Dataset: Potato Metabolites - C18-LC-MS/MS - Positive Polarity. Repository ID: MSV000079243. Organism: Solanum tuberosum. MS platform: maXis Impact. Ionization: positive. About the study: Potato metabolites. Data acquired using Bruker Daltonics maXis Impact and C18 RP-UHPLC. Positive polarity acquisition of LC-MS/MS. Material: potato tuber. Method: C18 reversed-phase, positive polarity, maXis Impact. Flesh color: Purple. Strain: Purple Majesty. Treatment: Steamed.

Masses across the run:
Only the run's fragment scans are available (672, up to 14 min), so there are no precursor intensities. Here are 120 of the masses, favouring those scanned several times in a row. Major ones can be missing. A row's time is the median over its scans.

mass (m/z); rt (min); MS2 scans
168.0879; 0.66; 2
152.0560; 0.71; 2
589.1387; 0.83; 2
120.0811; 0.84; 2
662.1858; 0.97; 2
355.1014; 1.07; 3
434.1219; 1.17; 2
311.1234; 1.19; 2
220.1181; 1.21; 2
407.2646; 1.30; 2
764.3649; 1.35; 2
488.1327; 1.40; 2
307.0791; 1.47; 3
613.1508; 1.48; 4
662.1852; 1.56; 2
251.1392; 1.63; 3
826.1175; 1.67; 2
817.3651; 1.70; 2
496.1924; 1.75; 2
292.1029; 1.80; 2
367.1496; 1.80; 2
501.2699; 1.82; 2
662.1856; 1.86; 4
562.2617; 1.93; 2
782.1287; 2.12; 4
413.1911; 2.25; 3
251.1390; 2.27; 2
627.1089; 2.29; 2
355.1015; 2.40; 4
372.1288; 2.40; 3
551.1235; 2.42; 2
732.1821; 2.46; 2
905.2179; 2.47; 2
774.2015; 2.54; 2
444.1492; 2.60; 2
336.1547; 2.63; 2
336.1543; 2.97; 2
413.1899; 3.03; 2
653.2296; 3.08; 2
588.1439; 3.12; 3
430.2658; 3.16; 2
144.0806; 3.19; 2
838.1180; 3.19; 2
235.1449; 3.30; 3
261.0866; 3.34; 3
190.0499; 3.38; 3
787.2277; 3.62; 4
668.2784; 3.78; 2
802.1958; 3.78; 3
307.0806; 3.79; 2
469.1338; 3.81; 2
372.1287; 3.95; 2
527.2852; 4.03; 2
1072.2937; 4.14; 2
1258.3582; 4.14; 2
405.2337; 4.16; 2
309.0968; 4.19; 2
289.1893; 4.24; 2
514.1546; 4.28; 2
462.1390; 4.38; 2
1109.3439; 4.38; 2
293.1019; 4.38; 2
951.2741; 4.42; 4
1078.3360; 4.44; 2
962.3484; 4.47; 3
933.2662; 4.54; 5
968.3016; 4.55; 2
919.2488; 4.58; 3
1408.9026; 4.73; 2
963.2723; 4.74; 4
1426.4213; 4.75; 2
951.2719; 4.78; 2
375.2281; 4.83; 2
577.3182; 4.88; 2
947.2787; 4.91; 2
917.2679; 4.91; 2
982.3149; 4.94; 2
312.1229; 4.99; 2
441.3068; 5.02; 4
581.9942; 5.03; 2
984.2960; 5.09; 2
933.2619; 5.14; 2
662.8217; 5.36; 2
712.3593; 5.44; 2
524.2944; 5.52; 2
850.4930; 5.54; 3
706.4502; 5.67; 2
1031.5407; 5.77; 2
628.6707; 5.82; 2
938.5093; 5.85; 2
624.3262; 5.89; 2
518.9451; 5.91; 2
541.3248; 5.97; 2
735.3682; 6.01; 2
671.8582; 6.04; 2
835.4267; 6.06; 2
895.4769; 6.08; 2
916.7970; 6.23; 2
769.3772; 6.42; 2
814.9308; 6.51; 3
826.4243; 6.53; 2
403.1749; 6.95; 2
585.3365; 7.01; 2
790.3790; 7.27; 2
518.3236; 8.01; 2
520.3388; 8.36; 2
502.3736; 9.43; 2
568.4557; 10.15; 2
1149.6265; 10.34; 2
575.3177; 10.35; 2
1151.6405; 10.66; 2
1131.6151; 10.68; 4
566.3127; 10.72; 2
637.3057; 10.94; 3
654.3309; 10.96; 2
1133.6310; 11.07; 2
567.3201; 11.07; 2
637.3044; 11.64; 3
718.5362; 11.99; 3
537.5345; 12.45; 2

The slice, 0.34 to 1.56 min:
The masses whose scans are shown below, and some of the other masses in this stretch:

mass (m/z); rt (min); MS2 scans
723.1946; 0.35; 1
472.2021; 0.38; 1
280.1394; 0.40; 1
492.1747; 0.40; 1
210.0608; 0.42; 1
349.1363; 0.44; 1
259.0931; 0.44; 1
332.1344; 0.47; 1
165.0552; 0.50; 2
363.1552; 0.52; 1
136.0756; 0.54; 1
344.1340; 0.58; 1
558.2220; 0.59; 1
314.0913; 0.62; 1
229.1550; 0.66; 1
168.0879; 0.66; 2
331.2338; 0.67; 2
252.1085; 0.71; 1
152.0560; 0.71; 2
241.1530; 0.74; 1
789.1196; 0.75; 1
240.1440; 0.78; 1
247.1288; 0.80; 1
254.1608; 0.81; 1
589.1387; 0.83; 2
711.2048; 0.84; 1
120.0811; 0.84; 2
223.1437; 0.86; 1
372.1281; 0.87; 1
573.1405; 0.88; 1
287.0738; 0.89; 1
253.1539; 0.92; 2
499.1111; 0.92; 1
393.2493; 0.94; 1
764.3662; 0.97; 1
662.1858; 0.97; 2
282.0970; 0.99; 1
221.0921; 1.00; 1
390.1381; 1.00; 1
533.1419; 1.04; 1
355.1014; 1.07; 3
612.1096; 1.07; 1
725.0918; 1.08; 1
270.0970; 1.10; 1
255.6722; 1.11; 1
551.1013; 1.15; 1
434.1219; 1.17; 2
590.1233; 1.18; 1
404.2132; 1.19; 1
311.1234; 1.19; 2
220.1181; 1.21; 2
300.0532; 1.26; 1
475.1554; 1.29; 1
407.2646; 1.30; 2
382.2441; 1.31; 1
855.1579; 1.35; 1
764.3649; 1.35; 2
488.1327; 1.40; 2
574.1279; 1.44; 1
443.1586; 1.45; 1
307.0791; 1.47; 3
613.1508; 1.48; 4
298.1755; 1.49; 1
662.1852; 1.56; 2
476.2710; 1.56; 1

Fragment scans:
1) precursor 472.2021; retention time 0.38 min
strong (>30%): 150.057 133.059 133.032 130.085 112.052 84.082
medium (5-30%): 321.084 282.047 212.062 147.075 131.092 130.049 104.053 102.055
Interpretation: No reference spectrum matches. No formula scored well. Low-mass fragments fit 147.075 C5H11N2O3+, 130.049 C5H8NO3+, 102.055 C4H8NO2+.

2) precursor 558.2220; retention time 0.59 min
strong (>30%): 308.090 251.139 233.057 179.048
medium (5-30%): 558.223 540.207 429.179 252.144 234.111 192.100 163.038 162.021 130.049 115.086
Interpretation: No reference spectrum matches. Candidate ion formulas, none certain: C31H32N3O7+ 0.15. Precursor loses C5H7NO3 to 429.179. Low-mass fragments fit 130.049 C5H8NO3+, 115.086 C5H11N2O+.

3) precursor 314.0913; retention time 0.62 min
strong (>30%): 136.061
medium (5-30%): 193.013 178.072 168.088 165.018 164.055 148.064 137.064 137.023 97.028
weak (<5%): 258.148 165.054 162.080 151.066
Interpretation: [M+H]+ of C11H15N5O4S. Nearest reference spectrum 5'-Deoxy-5'-(methylsulfinyl)adenosine, CS(=O)CC1OC(n2cnc3c(N)ncnc32)C(O)C1O; the fit is partial, so an isomer is as likely. Class: Nucleosides, nucleotides, and analogues / 5'-deoxyribonucleosides.
Peaks: 178.072: C7H8N5O+; 164.055: C6H6N5O+; 97.028: C5H5O2+

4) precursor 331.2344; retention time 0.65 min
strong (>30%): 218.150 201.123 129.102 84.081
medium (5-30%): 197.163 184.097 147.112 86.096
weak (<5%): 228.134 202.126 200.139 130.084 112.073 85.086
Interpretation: [M+H]+ of C15H30N4O4; a weak lead is Lys-Leu-Ala, CC(C)CC(NC(=O)C(N)CCCCN)C(=O)NC(C)C(=O)O or something close to it. (p = 0.51).
Peaks: 228.134: C10H18N3O3+; 218.150: C9H20N3O3+; 201.123: C9H17N2O3+; 200.139: C9H18N3O2+; 197.163: C11H21N2O+; 184.097: C9H14NO3+; 147.112: C6H15N2O2+; 129.102: C6H13N2O+; 86.096: C5H12N+; 84.081: C5H10N+

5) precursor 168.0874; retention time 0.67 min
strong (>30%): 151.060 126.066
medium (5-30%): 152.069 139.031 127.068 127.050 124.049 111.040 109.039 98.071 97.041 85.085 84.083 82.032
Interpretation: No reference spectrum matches. No formula scored well. Precursor loses NH3 to 151.060.

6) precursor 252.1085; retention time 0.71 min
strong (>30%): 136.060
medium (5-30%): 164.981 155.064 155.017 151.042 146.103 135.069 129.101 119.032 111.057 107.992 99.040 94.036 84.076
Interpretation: Likely formula C10H13N5O3 ([M+H]+, ion C10H14N5O3+). (p = 0.84).
Peaks: 136.060: C5H6N5+
Chance of each structure for C10H13N5O3 [M+H]+: cordycepin, Nc1ncnc2c1ncn2C1OC(CO)CC1O 0.10; 5'-deoxyadenosine, CC1OC(n2cnc3c(N)ncnc32)C(O)C1O 0.05; Deoxyadenosine, Nc1ncnc2c1ncn2C1CC(O)C(CO)O1 0.04; Oxetanocin A, Nc1ncnc2c1ncn2C1OC(CO)C1CO 0.04; none of these 0.77

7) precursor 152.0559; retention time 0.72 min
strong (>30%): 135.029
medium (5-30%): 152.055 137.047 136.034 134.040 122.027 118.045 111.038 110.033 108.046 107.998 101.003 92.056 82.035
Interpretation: The ion is C5H6N5O+. A better scan would help confirm this. (p = 0.91).
Peaks: 152.055: C5H6N5O+ precursor; 135.029: C5H3N4O+ (NH3 lost)

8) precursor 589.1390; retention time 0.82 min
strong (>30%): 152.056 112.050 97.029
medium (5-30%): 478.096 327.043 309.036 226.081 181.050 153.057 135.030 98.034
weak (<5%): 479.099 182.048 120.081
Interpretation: [M+H]+ of C19H25N8O12P; a weak lead is Nc1ccn(C2OC(COP(=O)(O)OC3C(CO)OC(n4cnc5c(=O)[nH]c(N)nc54)C3O)C(O)C2O)c(=O)n1 or something close to it. (p = 0.52).
Peaks: 152.056: C5H6N5O+; 112.050: C4H6N3O+; 97.029: C5H5O2+
Chance of each structure for C19H25N8O12P [M+H]+: Nc1ccn(C2OC(COP(=O)(O)OC3C(CO)OC(n4cnc5c(=O)[nH]c(N)nc54)C3O)C(O)C2O)c(=O)n1 0.14; N=c1ccn(C2OC(CO)C(O)C2OP(=O)(O)OCC2OC(n3cnc4c(O)nc(=N)[nH]c43)C(O)C2O)c(O)n1 0.12; Nc1ccn(C2OC(CO)C(OP(=O)(O)OCC3OC(n4cnc5c(=O)[nH]c(N)nc54)C(O)C3O)C2O)c(=O)n1 0.06; none of these 0.68

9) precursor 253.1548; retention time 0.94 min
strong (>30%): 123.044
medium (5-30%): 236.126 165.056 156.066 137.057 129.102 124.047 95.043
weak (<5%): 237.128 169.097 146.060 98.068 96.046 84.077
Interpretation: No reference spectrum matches. Candidate ion formulas, none certain: C13H21N2O3+ 0.53. If right, neutral C13H20N2O3, [M+H]+. If C13H21N2O3+: assigned product ions: 236.126 C13H18NO3+, 169.097 C8H13N2O2+, 129.102 C6H13N2O+, 123.044 C7H7O2+.

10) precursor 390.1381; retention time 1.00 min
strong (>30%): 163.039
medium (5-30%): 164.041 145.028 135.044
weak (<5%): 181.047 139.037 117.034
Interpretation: Likely formula C16H20O10 ([M+NH4]+, ion C16H24NO10+). (p = 0.91).
Peaks: 163.039: C9H7O3+; 145.028: C9H5O2+; 135.044: C8H7O2+

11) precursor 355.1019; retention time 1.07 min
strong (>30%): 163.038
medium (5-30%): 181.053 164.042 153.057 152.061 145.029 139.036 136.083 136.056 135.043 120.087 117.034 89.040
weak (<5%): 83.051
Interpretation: Elutes with scan 10, and the two masses fit one molecule, C16H20O10, as [M+NH4]+ there and [M+H-H2O]+ here. That would make the ion C16H19O9+.
Peaks: 163.038: C9H7O3+; 145.029: C9H5O2+; 135.043: C8H7O2+; 117.034: C8H5O+

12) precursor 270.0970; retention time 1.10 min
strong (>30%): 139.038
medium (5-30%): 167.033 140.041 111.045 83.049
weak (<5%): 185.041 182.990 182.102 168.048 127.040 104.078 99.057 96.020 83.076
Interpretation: The ion is C12H16NO6+. (p = 0.99). Likely class: Carboxylic acids and derivatives.
Peaks: 167.033: C8H7O4+; 139.038: C7H7O3+; 111.045: C6H7O2+; 83.049: C5H7O+

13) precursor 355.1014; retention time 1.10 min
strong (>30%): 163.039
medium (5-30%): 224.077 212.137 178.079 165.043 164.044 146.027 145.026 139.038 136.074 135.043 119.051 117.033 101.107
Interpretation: Elutes with scan 10, and together they fit one molecule, C16H20O10, as [M+NH4]+ there and [M+H-H2O]+ here. That would make the ion C16H19O9+.
Peaks: 163.039: C9H7O3+; 139.038: C7H7O3+; 135.043: C8H7O2+; 117.033: C8H5O+

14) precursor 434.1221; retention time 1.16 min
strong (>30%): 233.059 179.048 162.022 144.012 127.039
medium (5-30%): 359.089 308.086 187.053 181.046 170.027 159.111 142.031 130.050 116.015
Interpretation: Likely formula C16H23N3O9S ([M+H]+, ion C16H24N3O9S+). (p = 0.94). Likely class: Carboxylic acids and derivatives.
Peaks: 359.089: C14H19N2O7S+ (C2H5NO2 lost); 308.086: C13H14N3O6+; 181.046: C4H9N2O6+; 170.027: C7H8NO2S+; 162.022: C5H8NO3S+; 144.012: C5H6NO2S+; 142.031: C6H8NOS+; 130.050: C5H8NO3+; 127.039: C6H7O3+; 116.015: C4H6NOS+

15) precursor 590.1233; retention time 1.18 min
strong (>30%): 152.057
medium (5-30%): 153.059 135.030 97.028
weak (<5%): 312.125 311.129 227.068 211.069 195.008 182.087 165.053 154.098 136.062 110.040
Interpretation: Likely formula C19H24N7O13P ([M+H]+, ion C19H25N7O13P+). (p = 0.89). Likely class: Purine nucleotides.
Peaks: 152.057: C5H6N5O+; 135.030: C5H3N4O+; 97.028: C5H5O2+
Chance of each structure for C19H24N7O13P [M+H]+: Nc1nc2c(ncn2C2OC(CO)C(OP(=O)(O)OCC3OC(n4ccc(=O)[nH]c4=O)C(O)C3O)C2O)c(=O)[nH]1 0.10; N=c1nc(O)c2ncn(C3OC(COP(=O)(O)OC4C(O)C(CO)OC4n4ccc(O)nc4=O)C(O)C3O)c2[nH]1 0.06; Nc1nc2c(ncn2C2OC(COP(=O)(O)OC3C(CO)OC(n4ccc(=O)[nH]c4=O)C3O)C(O)C2O)c(=O)[nH]1 0.05; Nc1nc2c(ncn2C2OC(COP(=O)(O)OCC3OC(n4ccc(=O)[nH]c4=O)C(O)C3O)C(O)C2O)c(=O)[nH]1 0.04; none of these 0.75

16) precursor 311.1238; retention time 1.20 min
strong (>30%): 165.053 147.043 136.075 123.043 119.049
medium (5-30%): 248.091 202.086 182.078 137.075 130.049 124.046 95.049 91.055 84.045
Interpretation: C14H18N2O6, [M+H]+: Glutamyltyrosine or an isomer (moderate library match). NC(CCC(O)=NC(Cc1ccc(O)cc1)C(=O)O)C(=O)O. (Carboxylic acids and derivatives).
Peaks: 248.091: C13H14NO4+ (CH5NO2 lost); 202.086: C12H12NO2+; 165.053: C9H9O3+; 147.043: C9H7O2+; 136.075: C8H10NO+; 130.049: C5H8NO3+; 123.043: C7H7O2+; 119.049: C8H7O+; 95.049: C6H7O+; 91.055: C7H7+; 84.045: C4H6NO+

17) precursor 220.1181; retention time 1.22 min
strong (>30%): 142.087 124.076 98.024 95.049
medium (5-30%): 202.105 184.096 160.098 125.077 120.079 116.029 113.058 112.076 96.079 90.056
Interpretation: [M+H]+ of C9H17NO5; probably pantothenic acid, CC(C)(CO)C(O)C(=O)NCCC(=O)O or a near isomer. (p = 0.90). Likely class: Organooxygen compounds.
Peaks: 184.096: C9H14NO3+ (2 H2O lost); 142.087: C7H12NO2+ (C2H6O3 lost); 124.076: C7H10NO+; 120.079: C8H10N+; 113.058: C6H9O2+; 112.076: C6H10NO+; 98.024: C4H4NO2+; 95.049: C6H7O+; 90.056: C3H8NO2+
Chance of each structure for C9H17NO5 [M+H]+: pantothenic acid, CC(C)(CO)C(O)C(=O)NCCC(=O)O 0.44; none of these 0.56

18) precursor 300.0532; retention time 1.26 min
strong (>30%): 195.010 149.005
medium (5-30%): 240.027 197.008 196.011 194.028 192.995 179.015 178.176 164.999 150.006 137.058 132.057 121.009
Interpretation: Likely formula C12H13NO6S ([M+H]+, ion C12H14NO6S+). (p = 0.77).
Peaks: 197.008: C8H5O6+; 195.010: C9H7O3S+; 194.028: C9H8NO2S+; 192.995: C9H5O3S+; 179.015: C9H7O2S+; 164.999: C8H5O2S+; 149.005: C8H5OS+; 137.058: C8H9O2+; 121.009: C7H5S+
Chance of each structure for C12H13NO6S [M+H]+: NC(CSc1c(C=CC(=O)O)ccc(O)c1O)C(=O)O 0.27; NC(CSC(=Cc1ccc(O)c(O)c1)C(=O)O)C(=O)O (in silico) 0.07; none of these 0.66

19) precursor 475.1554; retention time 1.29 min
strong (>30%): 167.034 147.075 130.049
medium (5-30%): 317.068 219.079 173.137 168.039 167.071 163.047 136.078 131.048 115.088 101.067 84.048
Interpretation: Best ion formula, uncertain: C19H27N2O12+. (p = 0.55).
Peaks: 317.068: C9H17O12+; 219.079: C16H11O+; 167.071: C9H11O3+; 167.034: C8H7O4+; 131.048: C9H7O+; 130.049: C5H8NO3+; 115.088: C5H11N2O+

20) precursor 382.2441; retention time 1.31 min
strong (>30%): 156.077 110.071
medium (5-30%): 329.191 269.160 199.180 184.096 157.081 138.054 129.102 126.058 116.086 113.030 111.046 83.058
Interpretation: Best ion formula, uncertain: C18H32N5O4+. (p = 0.57).
Peaks: 269.160: C12H21N4O3+; 199.180: C11H23N2O+; 184.096: C9H14NO3+; 156.077: C6H10N3O2+; 138.054: C7H8NO2+; 129.102: C6H13N2O+; 110.071: C5H8N3+
Chance of each structure for C18H31N5O4 [M+H]+: CCC(C)C(N)C(=O)NC(C(=O)NC(Cc1cnc[nH]1)C(=O)O)C(C)CC 0.10; CCC(C)C(N)C(=O)NC(CC(C)C)C(=O)NC(Cc1cnc[nH]1)C(=O)O 0.07; CC(C)CC(N)C(=O)NC(CC(C)C)C(=O)NC(Cc1cnc[nH]1)C(=O)O 0.06; CCC(C)C(NC(=O)C(N)CC(C)C)C(=O)NC(Cc1cnc[nH]1)C(=O)O 0.03; none of these 0.74

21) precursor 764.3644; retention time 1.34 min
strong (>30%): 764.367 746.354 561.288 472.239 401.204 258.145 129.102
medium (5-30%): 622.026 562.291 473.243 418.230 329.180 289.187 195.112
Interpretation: [M+H]+ of C31H53N7O15; a weak lead is CC(=O)NC1C(O)OC(CO)C(O)C1OC(C)C(=O)NC(C)C(=O)NC(CCC(=O)NC(CCCCN)C(=O)NC(C)C(=O)NC(C)C(=O)O)C(=O)O or something close to it. (p = 0.53). Likely class: Polypeptides.
Peaks: 764.367: C31H54N7O15+ precursor; 746.354: C31H52N7O14+ (H2O lost); 289.187: C12H25N4O4+; 195.112: C10H15N2O2+; 129.102: C6H13N2O+
Chance of each structure for C31H53N7O15 [M+H]+: CC(=O)NC1C(O)OC(CO)C(O)C1OC(C)C(=O)NC(C)C(=O)NC(CCC(=O)NC(CCCCN)C(=O)NC(C)C(=O)NC(C)C(=O)O)C(=O)O 0.43; none of these 0.57

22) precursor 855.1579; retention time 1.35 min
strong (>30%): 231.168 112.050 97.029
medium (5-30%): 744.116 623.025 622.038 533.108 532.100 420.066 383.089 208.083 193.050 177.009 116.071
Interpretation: Best ion formula, uncertain: C27H37N8O20P2+. (p = 0.56).
Peaks: 116.071: C5H10NO2+; 112.050: C4H6N3O+; 97.029: C5H5O2+
Chance of each structure for C27H36N8O20P2 [M+H]+: Nc1ccn(C2OC(COP(=O)(O)OC3C(COP(=O)(O)OC4C(CO)OC(n5ccc(=O)[nH]c5=O)C4O)OC(n4ccc(N)nc4=O)C3O)C(O)C2O)c(=O)n1 0.32; Nc1ccn(C2OC(COP(=O)(O)OC3C(COP(=O)(O)OC4C(CO)OC(n5ccc(N)nc5=O)C4O)OC(n4ccc(=O)[nH]c4=O)C3O)C(O)C2O)c(=O)n1 0.12; none of these 0.56

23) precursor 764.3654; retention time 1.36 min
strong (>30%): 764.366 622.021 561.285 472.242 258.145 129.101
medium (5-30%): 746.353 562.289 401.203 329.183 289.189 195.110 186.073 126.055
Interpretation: [M+H]+ of C31H53N7O15; a weak lead is CC(=O)NC1C(O)OC(CO)C(O)C1OC(C)C(=O)NC(C)C(=O)NC(CCC(=O)NC(CCCCN)C(=O)NC(C)C(=O)NC(C)C(=O)O)C(=O)O or something close to it. (p = 0.52). Likely class: Polypeptides.
Peaks: 764.366: C31H54N7O15+ precursor; 746.353: C31H52N7O14+ (H2O lost); 472.242: C20H34N5O8+; 126.055: C6H8NO2+
Chance of each structure for C31H53N7O15 [M+H]+: CC(=O)NC1C(O)OC(CO)C(O)C1OC(C)C(=O)NC(C)C(=O)NC(CCC(=O)NC(CCCCN)C(=O)NC(C)C(=O)NC(C)C(=O)O)C(=O)O 0.41; none of these 0.59

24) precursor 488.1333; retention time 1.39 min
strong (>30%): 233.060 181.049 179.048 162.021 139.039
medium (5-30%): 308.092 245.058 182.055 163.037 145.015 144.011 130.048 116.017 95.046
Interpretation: Likely formula C19H25N3O10S ([M+H]+, ion C19H26N3O10S+). (p = 0.90). Likely class: Carboxylic acids and derivatives. A better scan would help confirm this.
Peaks: 181.049: C9H9O4+; 144.011: C5H6NO2S+; 139.039: C7H7O3+; 116.017: C4H6NOS+
Chance of each structure for C19H25N3O10S [M+H]+: NC(CCC(=O)NC(CSC(CC(=O)O)c1ccc(O)c(O)c1)C(=O)NCC(=O)O)C(=O)O (in silico) 0.11; none of these 0.89

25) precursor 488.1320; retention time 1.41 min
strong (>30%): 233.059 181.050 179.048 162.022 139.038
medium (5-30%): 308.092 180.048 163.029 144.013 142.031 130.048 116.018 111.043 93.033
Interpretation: Likely formula C19H25N3O10S ([M+H]+, ion C19H26N3O10S+). (p = 0.97). Likely class: Carboxylic acids and derivatives.
Peaks: 181.050: C9H9O4+; 180.048: C9H10NOS+; 162.022: C5H8NO3S+; 142.031: C6H8NOS+; 139.038: C7H7O3+; 130.048: C5H8NO3+; 111.043: C6H7O2+; 93.033: C6H5O+
Chance of each structure for C19H25N3O10S [M+H]+: NC(CCC(=O)NC(CSC(CC(=O)O)c1ccc(O)c(O)c1)C(=O)NCC(=O)O)C(=O)O (in silico) 0.14; COc1cc(C(NC(CCC(=O)NC(CS)C(=O)NCC(=O)O)C(=O)O)C(=O)O)ccc1O (in silico) 0.03; none of these 0.83

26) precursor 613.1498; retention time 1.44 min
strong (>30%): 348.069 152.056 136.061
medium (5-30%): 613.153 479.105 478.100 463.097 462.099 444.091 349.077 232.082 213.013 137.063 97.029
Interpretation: Likely formula C20H25N10O11P ([M+H]+, ion C20H26N10O11P+). (p = 0.90). Likely class: Purine nucleotides.
Peaks: 613.153: C20H26N10O11P+ precursor; 97.029: C5H5O2+
Chance of each structure for C20H25N10O11P [M+H]+: Nc1nc2c(ncn2C2OC(CO)C(OP(=O)(O)OCC3OC(n4cnc5c(N)ncnc54)C(O)C3O)C2O)c(=O)[nH]1 0.14; Nc1nc2c(ncn2C2OC(CO)C(O)C2OP(=O)(O)OCC2OC(n3cnc4c(N)ncnc43)C(O)C2O)c(=O)[nH]1 0.10; Nc1nc2c(ncn2C2OC(COP(=O)(O)OC3C(CO)OC(n4cnc5c(N)ncnc54)C3O)C(O)C2O)c(=O)[nH]1 0.08; none of these 0.68

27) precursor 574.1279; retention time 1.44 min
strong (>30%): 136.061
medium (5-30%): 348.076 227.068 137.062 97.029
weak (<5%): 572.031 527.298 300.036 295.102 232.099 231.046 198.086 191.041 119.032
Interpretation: Likely formula C19H24N7O12P ([M+H]+, ion C19H25N7O12P+). (p = 0.80).
Peaks: 97.029: C5H5O2+
Chance of each structure for C19H24N7O12P [M+H]+: Nc1ncnc2c1ncn2C1OC(CO)C(OP(=O)(O)OCC2OC(n3ccc(=O)[nH]c3=O)C(O)C2O)C1O 0.32; Uridylyladenosine, Nc1ncnc2c1ncn2C1OC(COP(=O)(O)OC2C(CO)OC(n3ccc(=O)[nH]c3=O)C2O)C(O)C1O 0.15; Nc1ncnc2c1ncn2C1OC(CO)C(O)C1OP(=O)(O)OCC1OC(n2ccc(=O)[nH]c2=O)C(O)C1O 0.07; Nc1ncnc2c1ncn2C1OC(COP(=O)(O)OC2C(O)C(CO)OC2n2ccc(O)nc2=O)C(O)C1O 0.06; Nc1ncnc2c1ncn2C1OC(CC(OP(=O)(O)O)C2OC(n3ccc(=O)[nH]c3=O)C(O)C2O)C(O)C1O 0.05; none of these 0.35

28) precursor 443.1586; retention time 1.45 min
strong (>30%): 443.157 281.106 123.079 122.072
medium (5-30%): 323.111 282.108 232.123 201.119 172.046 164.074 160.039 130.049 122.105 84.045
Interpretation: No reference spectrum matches. No formula scored well. Precursor loses C6H10O5 to 281.106. Low-mass fragments fit 130.049 C5H8NO3+, 84.045 C4H6NO+.

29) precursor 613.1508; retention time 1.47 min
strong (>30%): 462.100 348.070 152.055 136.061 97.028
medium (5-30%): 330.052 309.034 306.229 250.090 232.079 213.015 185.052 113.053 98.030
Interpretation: Likely formula C20H25N10O11P ([M+H]+, ion C20H26N10O11P+). (p = 0.81). Likely class: Purine nucleotides.
Peaks: 97.028: C5H5O2+
Chance of each structure for C20H25N10O11P [M+H]+: Nc1nc2c(ncn2C2OC(COP(=O)(O)OC3C(CO)OC(n4cnc5c(N)ncnc54)C3O)C(O)C2O)c(=O)[nH]1 0.15; Nc1nc2c(ncn2C2OC(CO)C(OP(=O)(O)OCC3OC(n4cnc5c(N)ncnc54)C(O)C3O)C2O)c(=O)[nH]1 0.11; Nc1nc2c(ncn2C2OC(CO)C(O)C2OP(=O)(O)OCC2OC(n3cnc4c(N)ncnc43)C(O)C2O)c(=O)[nH]1 0.08; COC1OC(n2cnc3c(N)ncnc32)C(O)C1OP(=O)(O)OCC1OC(n2cnc3c(=O)[nH]c(N)nc32)C(O)C1O 0.05; COC1OC(n2cnc3c(=O)[nH]c(N)nc32)C(OP(=O)(O)OCC2OC(n3cnc4c(N)ncnc43)C(O)C2O)C1O 0.04; none of these 0.57

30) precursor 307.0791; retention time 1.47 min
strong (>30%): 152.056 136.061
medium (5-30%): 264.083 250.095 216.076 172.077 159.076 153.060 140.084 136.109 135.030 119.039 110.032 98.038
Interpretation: Best ion formula, uncertain: C11H11N6O5+.

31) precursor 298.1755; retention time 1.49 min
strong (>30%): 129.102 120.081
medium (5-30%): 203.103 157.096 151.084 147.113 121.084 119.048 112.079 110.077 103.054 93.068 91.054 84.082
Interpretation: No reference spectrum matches. Candidate ion formulas, none certain: C14H24N3O4+ 0.34. Low-mass fragments fit 120.081 C8H10N+, 103.054 C8H7+, 91.054 C7H7+, 84.082 C5H10N+. Commonly read as 120.081 (phenylalanine immonium), 91.054 (benzyl or tropylium), 84.082 (lysine or pipecolate immonium), though other structures fit.

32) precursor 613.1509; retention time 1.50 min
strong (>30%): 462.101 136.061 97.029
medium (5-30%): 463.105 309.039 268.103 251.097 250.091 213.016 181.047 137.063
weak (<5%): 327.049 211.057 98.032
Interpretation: Likely formula C20H25N10O11P ([M+H]+, ion C20H26N10O11P+). (p = 0.96). Likely class: Purine nucleotides.
Peaks: 136.061: C5H6N5+; 97.029: C5H5O2+
Chance of each structure for C20H25N10O11P [M+H]+: Nc1nc2c(ncn2C2OC(CO)C(O)C2OP(=O)(O)OCC2OC(n3cnc4c(N)ncnc43)C(O)C2O)c(=O)[nH]1 0.24; Nc1nc2c(ncn2C2OC(COP(=O)(O)OC3C(CO)OC(n4cnc5c(N)ncnc54)C3O)C(O)C2O)c(=O)[nH]1 0.17; Nc1nc2c(ncn2C2OC(CO)C(OP(=O)(O)OCC3OC(n4cnc5c(N)ncnc54)C(O)C3O)C2O)c(=O)[nH]1 0.07; Nc1nc2c(ncn2C2OC(COP(=O)(O)OCC3OC(n4cnc5c(N)ncnc54)C(O)C3O)C(O)C2O)c(=O)[nH]1 0.03; none of these 0.49

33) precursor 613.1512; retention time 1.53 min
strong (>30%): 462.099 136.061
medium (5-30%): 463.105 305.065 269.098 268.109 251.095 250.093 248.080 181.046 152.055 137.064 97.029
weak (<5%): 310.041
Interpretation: Likely formula C20H25N10O11P ([M+H]+, ion C20H26N10O11P+). (p = 0.94). Likely class: Purine nucleotides.
Peaks: 152.055: C4H10NO5+; 136.061: C5H6N5+; 97.029: C5H5O2+
Chance of each structure for C20H25N10O11P [M+H]+: Nc1nc2c(ncn2C2OC(CO)C(O)C2OP(=O)(O)OCC2OC(n3cnc4c(N)ncnc43)C(O)C2O)c(=O)[nH]1 0.24; Nc1nc2c(ncn2C2OC(COP(=O)(O)OC3C(CO)OC(n4cnc5c(N)ncnc54)C3O)C(O)C2O)c(=O)[nH]1 0.17; Nc1nc2c(ncn2C2OC(CO)C(OP(=O)(O)OCC3OC(n4cnc5c(N)ncnc54)C(O)C3O)C2O)c(=O)[nH]1 0.07; Nc1nc2c(ncn2C2OC(COP(=O)(O)OCC3OC(n4cnc5c(N)ncnc54)C(O)C3O)C(O)C2O)c(=O)[nH]1 0.03; none of these 0.49

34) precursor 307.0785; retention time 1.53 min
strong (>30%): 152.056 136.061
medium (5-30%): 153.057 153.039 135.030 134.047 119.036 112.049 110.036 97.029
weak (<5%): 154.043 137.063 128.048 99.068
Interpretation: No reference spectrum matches. Candidate ion formulas, none certain: C11H11N6O5+ 0.21. Low-mass fragments fit 112.049 C4H6N3O+, 97.029 C5H5O2+.

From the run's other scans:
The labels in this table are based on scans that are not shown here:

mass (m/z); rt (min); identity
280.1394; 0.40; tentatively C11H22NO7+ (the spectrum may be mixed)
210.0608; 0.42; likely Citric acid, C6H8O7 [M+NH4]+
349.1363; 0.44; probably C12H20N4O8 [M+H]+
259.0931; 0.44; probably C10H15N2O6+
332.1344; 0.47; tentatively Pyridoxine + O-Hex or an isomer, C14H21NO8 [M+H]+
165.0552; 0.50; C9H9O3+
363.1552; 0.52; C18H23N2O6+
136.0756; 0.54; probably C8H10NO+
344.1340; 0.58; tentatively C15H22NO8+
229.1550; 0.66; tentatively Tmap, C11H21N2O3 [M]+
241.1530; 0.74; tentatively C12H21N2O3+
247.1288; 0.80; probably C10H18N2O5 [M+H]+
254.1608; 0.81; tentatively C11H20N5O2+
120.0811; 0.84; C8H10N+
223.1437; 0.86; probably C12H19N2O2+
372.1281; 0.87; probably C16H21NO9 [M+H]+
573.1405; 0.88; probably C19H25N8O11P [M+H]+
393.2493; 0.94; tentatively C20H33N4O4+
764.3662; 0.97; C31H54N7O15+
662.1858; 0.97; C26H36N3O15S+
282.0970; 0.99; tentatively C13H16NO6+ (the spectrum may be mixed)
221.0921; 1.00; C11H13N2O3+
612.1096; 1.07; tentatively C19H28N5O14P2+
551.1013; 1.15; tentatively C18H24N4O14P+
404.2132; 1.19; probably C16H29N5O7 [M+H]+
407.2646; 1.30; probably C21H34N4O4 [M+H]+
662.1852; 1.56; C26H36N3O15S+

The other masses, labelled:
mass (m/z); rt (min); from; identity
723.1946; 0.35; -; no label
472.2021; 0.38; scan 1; no label
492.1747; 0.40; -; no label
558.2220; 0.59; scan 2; no label
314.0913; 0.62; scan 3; tentatively 5'-Deoxy-5'-(methylsulfinyl)adenosine or an isomer, C11H15N5O4S [M+H]+
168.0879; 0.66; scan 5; no label
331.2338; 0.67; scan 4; tentatively Lys-Leu-Ala or an isomer, C15H30N4O4 [M+H]+
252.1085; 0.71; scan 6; probably C10H13N5O3 [M+H]+
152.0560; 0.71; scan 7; probably C5H6N5O+
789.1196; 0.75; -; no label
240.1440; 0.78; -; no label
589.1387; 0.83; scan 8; tentatively Nc1ccn(C2OC(COP(=O)(O)OC3C(CO)OC(n4cnc5c(=O)[nH]c(N)nc54)C3O)C(O)C2O)c(=O)n1 or an isomer, C19H25N8O12P [M+H]+
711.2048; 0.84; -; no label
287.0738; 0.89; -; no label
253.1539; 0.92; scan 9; no label
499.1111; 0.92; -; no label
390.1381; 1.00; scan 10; probably C16H20O10 [M+NH4]+
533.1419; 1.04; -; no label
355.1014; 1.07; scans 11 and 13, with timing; probably [M+H-H2O]+ of the molecule that gives 390.1381 (C16H20O10)
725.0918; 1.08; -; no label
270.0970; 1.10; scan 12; C12H16NO6+
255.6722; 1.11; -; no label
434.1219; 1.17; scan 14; probably C16H23N3O9S [M+H]+
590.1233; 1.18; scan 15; probably C19H24N7O13P [M+H]+
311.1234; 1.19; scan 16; tentatively Glutamyltyrosine or an isomer, C14H18N2O6 [M+H]+
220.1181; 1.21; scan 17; likely pantothenic acid or an isomer, C9H17NO5 [M+H]+
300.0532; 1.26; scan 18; probably C12H13NO6S [M+H]+
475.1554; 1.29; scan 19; tentatively C19H27N2O12+
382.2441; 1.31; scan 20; tentatively C18H32N5O4+
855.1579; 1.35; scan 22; tentatively C27H37N8O20P2+
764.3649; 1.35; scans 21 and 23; tentatively CC(=O)NC1C(O)OC(CO)C(O)C1OC(C)C(=O)NC(C)C(=O)NC(CCC(=O)NC(CCCCN)C(=O)NC(C)C(=O)NC(C)C(=O)O)C(=O)O or an isomer, C31H53N7O15 [M+H]+
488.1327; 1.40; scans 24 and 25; probably C19H25N3O10S [M+H]+
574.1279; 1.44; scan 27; probably C19H24N7O12P [M+H]+
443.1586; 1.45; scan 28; no label
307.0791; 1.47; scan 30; tentatively C11H11N6O5+
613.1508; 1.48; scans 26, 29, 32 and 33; probably C20H25N10O11P [M+H]+
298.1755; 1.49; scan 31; no label
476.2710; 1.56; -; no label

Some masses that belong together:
- At 1.00 min, 2 masses probably come from one molecule, C16H20O10: 390.1381 [M+NH4]+ and 355.1014 [M+H-H2O]+.